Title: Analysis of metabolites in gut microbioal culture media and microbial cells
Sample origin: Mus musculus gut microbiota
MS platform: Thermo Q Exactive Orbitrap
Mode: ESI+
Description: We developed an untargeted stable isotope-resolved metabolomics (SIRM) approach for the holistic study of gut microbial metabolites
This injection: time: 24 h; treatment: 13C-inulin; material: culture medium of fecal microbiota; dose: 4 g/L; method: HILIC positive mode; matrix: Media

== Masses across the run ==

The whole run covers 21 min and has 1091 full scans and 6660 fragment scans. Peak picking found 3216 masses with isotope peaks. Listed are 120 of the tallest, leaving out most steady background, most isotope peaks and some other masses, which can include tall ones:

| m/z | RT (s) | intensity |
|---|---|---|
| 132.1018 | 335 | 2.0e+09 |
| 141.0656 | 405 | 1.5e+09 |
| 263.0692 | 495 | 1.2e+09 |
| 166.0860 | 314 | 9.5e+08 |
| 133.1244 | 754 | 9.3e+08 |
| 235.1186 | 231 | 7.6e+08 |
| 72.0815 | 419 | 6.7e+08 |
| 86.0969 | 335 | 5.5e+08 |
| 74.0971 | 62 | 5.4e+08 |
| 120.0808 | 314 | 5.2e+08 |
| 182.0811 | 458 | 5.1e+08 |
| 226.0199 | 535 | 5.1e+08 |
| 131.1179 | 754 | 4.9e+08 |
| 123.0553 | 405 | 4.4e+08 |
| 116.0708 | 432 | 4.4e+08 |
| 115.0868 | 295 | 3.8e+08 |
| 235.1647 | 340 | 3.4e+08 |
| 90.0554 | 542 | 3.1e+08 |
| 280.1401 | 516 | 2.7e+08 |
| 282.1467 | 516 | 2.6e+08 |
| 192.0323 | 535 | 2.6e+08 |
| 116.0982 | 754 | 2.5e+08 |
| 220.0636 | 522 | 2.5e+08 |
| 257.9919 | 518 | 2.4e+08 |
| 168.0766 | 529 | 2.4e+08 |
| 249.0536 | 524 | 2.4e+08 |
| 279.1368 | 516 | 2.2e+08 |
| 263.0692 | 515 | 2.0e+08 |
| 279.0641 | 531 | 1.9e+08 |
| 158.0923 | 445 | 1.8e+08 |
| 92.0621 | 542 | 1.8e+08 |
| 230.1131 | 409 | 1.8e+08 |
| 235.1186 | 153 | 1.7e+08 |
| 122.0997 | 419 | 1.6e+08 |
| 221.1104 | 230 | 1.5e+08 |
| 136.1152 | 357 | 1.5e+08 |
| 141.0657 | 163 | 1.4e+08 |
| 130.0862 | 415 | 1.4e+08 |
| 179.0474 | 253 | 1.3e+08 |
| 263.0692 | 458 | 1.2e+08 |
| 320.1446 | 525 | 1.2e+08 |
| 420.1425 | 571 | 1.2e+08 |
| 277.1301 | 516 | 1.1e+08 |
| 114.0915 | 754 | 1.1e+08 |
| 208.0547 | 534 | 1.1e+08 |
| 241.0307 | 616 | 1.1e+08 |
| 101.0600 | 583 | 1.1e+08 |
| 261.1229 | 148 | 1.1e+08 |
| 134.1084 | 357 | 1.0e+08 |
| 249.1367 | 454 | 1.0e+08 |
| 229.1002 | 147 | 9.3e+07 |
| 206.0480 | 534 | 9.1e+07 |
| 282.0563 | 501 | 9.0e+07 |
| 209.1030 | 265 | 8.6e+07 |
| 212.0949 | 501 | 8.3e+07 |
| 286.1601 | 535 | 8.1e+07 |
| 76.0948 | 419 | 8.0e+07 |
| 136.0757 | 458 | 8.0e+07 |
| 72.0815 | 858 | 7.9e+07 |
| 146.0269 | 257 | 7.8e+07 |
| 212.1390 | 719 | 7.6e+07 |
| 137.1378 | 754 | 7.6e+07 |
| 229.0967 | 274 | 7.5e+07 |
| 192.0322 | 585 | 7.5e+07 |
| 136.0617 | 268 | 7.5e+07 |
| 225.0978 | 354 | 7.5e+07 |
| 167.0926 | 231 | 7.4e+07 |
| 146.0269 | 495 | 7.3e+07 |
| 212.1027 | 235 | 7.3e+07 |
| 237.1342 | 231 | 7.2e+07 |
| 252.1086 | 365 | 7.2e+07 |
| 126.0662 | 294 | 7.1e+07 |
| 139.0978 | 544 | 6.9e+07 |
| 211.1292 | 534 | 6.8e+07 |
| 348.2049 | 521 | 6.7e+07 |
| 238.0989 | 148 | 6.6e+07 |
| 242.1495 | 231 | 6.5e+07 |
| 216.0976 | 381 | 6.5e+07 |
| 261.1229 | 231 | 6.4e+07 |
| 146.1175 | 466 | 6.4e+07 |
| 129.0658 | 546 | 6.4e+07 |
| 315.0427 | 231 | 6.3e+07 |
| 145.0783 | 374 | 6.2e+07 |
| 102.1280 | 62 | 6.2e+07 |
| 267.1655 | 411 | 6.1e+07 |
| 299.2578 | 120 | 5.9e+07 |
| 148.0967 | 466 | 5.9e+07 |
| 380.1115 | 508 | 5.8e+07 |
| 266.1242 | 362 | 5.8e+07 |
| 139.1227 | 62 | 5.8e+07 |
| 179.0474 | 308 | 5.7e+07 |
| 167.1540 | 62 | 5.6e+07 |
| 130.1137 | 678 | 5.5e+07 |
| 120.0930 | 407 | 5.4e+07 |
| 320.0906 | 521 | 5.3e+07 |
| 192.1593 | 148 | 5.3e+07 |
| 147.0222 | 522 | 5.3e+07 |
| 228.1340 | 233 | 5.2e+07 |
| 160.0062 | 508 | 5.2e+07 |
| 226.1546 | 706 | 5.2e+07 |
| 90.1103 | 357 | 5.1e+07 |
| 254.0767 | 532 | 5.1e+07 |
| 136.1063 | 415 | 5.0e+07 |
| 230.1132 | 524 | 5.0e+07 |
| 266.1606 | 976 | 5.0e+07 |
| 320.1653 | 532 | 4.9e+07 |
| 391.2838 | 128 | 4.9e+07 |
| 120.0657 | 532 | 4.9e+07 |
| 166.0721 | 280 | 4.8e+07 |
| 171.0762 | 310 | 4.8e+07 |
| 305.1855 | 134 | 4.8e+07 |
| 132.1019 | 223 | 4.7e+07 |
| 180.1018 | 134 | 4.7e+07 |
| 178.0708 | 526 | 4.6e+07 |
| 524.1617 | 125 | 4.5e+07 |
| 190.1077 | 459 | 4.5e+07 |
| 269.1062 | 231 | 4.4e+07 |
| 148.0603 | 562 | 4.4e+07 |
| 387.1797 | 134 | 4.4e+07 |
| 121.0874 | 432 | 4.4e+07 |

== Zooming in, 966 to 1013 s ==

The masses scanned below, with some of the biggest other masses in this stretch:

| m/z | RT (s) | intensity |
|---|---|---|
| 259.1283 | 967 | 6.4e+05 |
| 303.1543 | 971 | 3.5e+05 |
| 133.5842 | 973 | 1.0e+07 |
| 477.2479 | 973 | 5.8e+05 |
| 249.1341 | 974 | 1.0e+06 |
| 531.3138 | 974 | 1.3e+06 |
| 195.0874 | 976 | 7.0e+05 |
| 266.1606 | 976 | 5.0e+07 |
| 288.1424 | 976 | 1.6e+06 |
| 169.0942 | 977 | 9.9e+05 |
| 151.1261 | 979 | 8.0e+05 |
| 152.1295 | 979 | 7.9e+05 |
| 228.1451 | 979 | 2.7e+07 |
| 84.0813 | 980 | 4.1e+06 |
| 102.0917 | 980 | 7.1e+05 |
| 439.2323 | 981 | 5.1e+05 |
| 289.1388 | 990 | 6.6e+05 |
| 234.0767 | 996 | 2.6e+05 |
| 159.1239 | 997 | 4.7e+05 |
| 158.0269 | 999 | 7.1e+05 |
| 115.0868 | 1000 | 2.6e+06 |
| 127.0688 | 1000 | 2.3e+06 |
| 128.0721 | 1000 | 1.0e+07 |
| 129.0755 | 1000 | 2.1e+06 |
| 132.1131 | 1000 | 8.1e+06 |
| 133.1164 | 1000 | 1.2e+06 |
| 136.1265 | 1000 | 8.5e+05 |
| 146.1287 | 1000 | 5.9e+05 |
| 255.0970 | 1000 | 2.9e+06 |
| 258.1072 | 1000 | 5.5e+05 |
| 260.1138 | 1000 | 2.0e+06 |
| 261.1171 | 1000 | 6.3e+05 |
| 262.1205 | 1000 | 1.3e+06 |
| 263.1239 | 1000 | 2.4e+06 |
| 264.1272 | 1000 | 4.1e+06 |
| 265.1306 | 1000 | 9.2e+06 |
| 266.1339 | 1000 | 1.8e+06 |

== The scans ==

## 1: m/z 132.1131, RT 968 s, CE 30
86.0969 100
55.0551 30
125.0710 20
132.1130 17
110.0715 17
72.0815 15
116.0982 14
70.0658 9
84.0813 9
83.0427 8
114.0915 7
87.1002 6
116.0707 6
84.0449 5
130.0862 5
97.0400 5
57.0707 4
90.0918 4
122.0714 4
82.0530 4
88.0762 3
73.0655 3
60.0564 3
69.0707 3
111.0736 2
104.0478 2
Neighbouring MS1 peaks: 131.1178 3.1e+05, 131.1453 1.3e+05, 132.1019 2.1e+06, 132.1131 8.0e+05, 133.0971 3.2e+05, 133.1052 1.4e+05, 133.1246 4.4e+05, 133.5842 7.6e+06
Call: C5H14N3O+; most likely C5H13N3O as [M+H]+. No structure assigned. The spectrum may be mixed.

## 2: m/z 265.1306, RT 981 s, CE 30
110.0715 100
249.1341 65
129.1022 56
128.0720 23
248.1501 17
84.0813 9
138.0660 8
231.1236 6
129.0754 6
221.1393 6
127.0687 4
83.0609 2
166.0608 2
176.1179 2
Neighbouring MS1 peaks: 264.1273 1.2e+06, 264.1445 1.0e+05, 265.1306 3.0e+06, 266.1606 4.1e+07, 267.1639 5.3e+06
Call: Small ions: 138.0660 C6H8N3O+, 129.1022 C6H13N2O+, 110.0715 C5H8N3+, 84.0813 C5H10N+.

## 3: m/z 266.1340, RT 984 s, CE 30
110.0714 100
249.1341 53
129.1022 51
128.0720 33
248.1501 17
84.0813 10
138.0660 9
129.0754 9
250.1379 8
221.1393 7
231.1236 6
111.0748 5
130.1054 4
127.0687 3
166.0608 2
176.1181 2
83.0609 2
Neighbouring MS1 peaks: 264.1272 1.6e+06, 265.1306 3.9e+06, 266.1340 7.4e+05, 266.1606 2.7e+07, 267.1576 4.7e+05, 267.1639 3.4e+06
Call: Small ions: 138.0660 C6H8N3O+, 129.1022 C6H13N2O+, 110.0714 C5H8N3+, 84.0813 C5H10N+. The spectrum may be mixed.

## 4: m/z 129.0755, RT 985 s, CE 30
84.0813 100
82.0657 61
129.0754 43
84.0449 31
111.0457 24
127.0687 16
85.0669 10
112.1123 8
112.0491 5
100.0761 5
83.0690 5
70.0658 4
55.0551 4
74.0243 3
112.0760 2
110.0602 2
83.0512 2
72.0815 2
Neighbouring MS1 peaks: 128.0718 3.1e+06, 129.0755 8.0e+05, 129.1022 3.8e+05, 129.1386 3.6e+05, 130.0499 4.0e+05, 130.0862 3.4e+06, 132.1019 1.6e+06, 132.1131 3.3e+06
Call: Unassigned. The spectrum may be mixed.

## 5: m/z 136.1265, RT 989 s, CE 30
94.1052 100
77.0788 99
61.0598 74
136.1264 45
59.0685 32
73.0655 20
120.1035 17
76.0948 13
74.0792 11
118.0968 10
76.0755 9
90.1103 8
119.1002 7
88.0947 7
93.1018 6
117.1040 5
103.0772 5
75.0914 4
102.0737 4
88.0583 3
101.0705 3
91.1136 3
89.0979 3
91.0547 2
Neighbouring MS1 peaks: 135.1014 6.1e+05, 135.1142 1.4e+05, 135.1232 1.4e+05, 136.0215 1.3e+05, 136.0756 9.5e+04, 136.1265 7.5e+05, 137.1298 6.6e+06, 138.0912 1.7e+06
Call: No confident match or formula.

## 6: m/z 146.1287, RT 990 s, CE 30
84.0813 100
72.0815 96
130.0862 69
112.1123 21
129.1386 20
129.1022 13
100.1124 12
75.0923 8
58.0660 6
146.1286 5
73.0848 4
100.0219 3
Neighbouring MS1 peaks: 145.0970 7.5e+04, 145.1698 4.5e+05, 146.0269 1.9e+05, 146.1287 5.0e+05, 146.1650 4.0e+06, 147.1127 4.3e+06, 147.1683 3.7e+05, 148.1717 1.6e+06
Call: The ion is C6H16N3O+. (p = 0.99).
Peak assignments:
- 58.0660 = C3H8N+ (loss of C3H8N2O)
- 72.0815 = C4H10N+ (loss of C2H6N2O)
- 75.0923 = C3H11N2+ (loss of C3H5NO)
- 84.0813 = C5H10N+ (loss of CH6N2O)
- 129.1022 = C6H13N2O+ (loss of NH3)
- 146.1286 = precursor
Candidates for C6H15N3O [M+H]+, with the chance of each:
- 2-amino-N-(4-aminobutyl)acetamide, NCCCCNC(=O)CN: 34%
- 2-(4-aminobutylamino)acetamide, NCCCCNCC(N)=O: 19%
- none of these: 47%

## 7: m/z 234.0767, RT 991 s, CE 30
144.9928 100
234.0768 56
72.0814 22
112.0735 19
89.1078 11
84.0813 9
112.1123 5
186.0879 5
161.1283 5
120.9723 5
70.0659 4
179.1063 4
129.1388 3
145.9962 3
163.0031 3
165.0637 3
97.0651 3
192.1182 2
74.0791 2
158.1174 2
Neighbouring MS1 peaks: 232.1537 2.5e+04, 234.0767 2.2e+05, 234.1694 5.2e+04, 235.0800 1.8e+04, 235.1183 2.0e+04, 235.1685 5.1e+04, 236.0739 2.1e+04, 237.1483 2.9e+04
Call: C7H17NNaO4S+; most likely C7H17NO4S as [M+Na]+. No structure assigned. (p = 0.95). Likely class: Organic sulfonic acids and derivatives.
Peak assignments:
- 72.0814 = C4H10N+ (loss of C3H7NaO4S)
- 84.0813 = C5H10N+
- 112.0735 = C4H11NNaO+ (loss of C3H6O3S)
- 112.1123 = C7H14N+
- 144.9928 = C3H6NaO3S+ (loss of C4H11NO)
- 234.0768 = precursor
Candidates for C7H17NO4S [M+Na]+, with the chance of each:
- C[N+](C)(CCO)CCCS(=O)(=O)[O-]: 40%
- CCN(CCO)CCCS(=O)(=O)O (in silico): 4%
- none of these: 56%

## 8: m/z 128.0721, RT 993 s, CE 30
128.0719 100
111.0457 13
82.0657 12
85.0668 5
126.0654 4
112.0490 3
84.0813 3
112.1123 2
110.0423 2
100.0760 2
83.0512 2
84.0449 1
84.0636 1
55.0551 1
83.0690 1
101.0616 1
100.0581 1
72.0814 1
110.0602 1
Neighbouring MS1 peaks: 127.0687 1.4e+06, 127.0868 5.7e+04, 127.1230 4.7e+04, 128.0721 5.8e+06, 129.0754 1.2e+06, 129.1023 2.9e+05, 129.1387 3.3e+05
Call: Precursor loses NH3 to 111.0457, HNCO to 85.0668, CO2 to 84.0813, CH2O2 to 82.0657. Small ions: 100.0760 C5H10NO+, 84.0813 C5H10N+, 84.0449 C4H6NO+, 82.0657 C5H8N+.

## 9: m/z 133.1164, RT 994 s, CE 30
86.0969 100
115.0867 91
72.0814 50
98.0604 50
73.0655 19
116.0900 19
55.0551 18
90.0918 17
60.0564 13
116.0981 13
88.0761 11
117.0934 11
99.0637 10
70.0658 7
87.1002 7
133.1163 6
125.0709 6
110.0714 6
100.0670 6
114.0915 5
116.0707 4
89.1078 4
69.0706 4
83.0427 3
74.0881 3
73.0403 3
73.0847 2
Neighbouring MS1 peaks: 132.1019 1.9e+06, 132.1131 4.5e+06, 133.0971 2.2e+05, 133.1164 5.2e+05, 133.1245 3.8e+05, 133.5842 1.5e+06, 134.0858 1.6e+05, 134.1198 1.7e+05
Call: C5H14N3O+; most likely C5H13N3O as [M+H]+. No structure assigned. What was isolated is the M+1 isotope of that ion. (p = 0.72) The spectrum may be mixed.

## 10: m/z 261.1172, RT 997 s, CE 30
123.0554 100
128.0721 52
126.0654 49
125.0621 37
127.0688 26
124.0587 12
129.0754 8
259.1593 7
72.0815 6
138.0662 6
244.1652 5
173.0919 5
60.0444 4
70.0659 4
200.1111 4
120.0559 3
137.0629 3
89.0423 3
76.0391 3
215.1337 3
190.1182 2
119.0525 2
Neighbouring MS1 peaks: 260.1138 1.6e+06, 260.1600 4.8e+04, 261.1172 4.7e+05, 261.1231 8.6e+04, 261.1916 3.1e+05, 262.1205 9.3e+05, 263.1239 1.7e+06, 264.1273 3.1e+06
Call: Not annotated.

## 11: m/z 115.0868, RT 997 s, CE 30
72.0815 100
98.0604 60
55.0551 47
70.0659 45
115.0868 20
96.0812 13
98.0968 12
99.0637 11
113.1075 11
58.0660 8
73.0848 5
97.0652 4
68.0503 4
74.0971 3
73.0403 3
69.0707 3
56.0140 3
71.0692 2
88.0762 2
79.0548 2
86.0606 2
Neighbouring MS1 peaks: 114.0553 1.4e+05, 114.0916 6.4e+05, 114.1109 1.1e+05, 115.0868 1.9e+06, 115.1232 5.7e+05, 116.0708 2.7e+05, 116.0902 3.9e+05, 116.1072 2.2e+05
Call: Precursor loses NH3 to 98.0604, HNCO to 72.0815, CH3NO to 70.0659. Small ions: 98.0604 C5H8NO+, 72.0815 C4H10N+, 70.0659 C4H8N+.

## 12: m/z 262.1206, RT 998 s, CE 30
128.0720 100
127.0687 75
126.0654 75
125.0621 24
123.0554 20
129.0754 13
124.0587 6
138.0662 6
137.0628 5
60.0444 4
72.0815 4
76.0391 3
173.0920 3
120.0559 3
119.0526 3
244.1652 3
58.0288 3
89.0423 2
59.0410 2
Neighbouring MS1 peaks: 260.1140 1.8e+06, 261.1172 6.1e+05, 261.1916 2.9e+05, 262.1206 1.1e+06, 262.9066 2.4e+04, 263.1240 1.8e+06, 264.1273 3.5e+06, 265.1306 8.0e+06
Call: Small ions: 123.0554 C6H7N2O+.

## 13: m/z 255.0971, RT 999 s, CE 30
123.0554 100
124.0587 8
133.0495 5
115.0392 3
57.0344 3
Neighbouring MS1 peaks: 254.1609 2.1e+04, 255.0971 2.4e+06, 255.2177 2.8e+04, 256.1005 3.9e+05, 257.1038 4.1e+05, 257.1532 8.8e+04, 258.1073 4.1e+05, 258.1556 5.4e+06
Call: [M]+, C11H15N2O5, NC(=O)c1ccc[n+](C2OC(CO)C(O)C2O)c1, Nicotinamide riboside [level 2]. Class: Organic oxygen compounds > Organooxygen compounds.
Peak assignments:
- 57.0344 = C3H5O+ (loss of C8H10N2O4)
- 115.0392 = C5H7O3+ (loss of C6H8N2O2)
- 123.0554 = C6H7N2O+ (loss of C5H8O4)
- 133.0495 = C5H9O4+ (*C1OC(CO)C(O)C1O)

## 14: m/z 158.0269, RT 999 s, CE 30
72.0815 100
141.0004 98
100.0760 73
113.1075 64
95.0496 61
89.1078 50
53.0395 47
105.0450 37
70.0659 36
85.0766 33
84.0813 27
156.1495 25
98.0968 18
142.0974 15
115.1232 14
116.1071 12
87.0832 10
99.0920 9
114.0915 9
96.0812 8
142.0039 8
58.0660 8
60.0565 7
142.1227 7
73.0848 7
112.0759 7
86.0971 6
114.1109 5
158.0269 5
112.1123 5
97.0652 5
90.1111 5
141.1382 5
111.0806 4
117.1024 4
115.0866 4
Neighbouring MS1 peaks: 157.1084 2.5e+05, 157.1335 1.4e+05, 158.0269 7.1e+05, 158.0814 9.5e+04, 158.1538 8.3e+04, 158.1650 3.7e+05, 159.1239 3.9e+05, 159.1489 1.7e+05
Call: The ion is C6H8NO2S+. Some main peaks are unassigned, so the spectrum may be mixed.

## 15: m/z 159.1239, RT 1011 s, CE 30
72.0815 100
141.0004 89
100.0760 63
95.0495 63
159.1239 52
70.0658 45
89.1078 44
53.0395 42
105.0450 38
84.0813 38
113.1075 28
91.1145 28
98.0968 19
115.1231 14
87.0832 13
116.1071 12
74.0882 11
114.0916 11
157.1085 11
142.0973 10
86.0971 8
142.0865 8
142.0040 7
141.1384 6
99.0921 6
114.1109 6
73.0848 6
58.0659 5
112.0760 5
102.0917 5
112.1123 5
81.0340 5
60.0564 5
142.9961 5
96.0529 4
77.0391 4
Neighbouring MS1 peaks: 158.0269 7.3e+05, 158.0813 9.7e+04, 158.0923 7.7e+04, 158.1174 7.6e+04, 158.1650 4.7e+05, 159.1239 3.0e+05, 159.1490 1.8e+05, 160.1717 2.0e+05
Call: C6H15N4O+; most likely C6H14N4O as [M+H]+. No structure assigned.

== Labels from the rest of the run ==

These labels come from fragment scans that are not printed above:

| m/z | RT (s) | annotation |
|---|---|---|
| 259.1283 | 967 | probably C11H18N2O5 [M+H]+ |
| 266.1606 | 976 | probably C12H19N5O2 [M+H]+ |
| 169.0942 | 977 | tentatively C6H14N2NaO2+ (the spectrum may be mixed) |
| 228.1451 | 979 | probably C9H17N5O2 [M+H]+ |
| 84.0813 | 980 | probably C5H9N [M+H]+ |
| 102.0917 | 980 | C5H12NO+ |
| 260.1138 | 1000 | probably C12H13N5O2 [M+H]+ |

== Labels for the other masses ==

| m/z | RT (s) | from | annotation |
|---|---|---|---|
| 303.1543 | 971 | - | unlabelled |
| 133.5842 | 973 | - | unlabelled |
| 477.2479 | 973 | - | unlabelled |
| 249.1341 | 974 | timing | probably [M+H-NH3]+ of the molecule that gives 266.1606 (C12H19N5O2) |
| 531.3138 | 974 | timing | probably [2M+H]+ of the molecule that gives 266.1606 (C12H19N5O2) |
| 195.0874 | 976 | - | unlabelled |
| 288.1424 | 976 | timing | probably [M+Na]+ of the molecule that gives 266.1606 (C12H19N5O2) |
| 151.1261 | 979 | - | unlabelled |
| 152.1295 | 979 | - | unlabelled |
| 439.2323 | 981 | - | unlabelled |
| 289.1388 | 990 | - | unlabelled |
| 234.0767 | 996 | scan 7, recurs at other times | probably C7H17NO4S [M+Na]+ (perhaps background, or a peak's tail) |
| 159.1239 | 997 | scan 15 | probably C6H14N4O [M+H]+ |
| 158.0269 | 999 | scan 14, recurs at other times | probably C6H8NO2S+ (the spectrum may be mixed) (perhaps background, or a peak's tail) |
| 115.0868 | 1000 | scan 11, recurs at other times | unlabelled (perhaps background, or a peak's tail) |
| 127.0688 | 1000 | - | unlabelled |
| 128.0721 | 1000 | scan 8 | unlabelled |
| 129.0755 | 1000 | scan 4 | unlabelled |
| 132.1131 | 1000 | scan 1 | probably C5H13N3O [M+H]+ (the spectrum may be mixed) |
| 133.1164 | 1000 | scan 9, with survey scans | probably an isotope peak of 132.1131 |
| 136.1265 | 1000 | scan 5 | unlabelled |
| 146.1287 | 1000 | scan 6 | C6H16N3O+ |
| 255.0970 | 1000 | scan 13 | putatively Nicotinamide riboside, C11H15N2O5 [M]+ |
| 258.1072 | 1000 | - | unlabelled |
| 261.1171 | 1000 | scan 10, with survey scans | probably an isotope peak of 260.1138 |
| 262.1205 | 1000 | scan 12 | unlabelled |
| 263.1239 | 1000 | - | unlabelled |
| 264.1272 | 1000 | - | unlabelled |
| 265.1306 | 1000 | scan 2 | unlabelled |
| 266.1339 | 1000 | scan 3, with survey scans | probably an isotope peak of 265.1306 |

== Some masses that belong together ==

- At 976 s, 4 masses probably come from one molecule, C12H19N5O2: 266.1606 [M+H]+, 288.1424 [M+Na]+, 531.3138 [2M+H]+ and 249.1341 [M+H-NH3]+.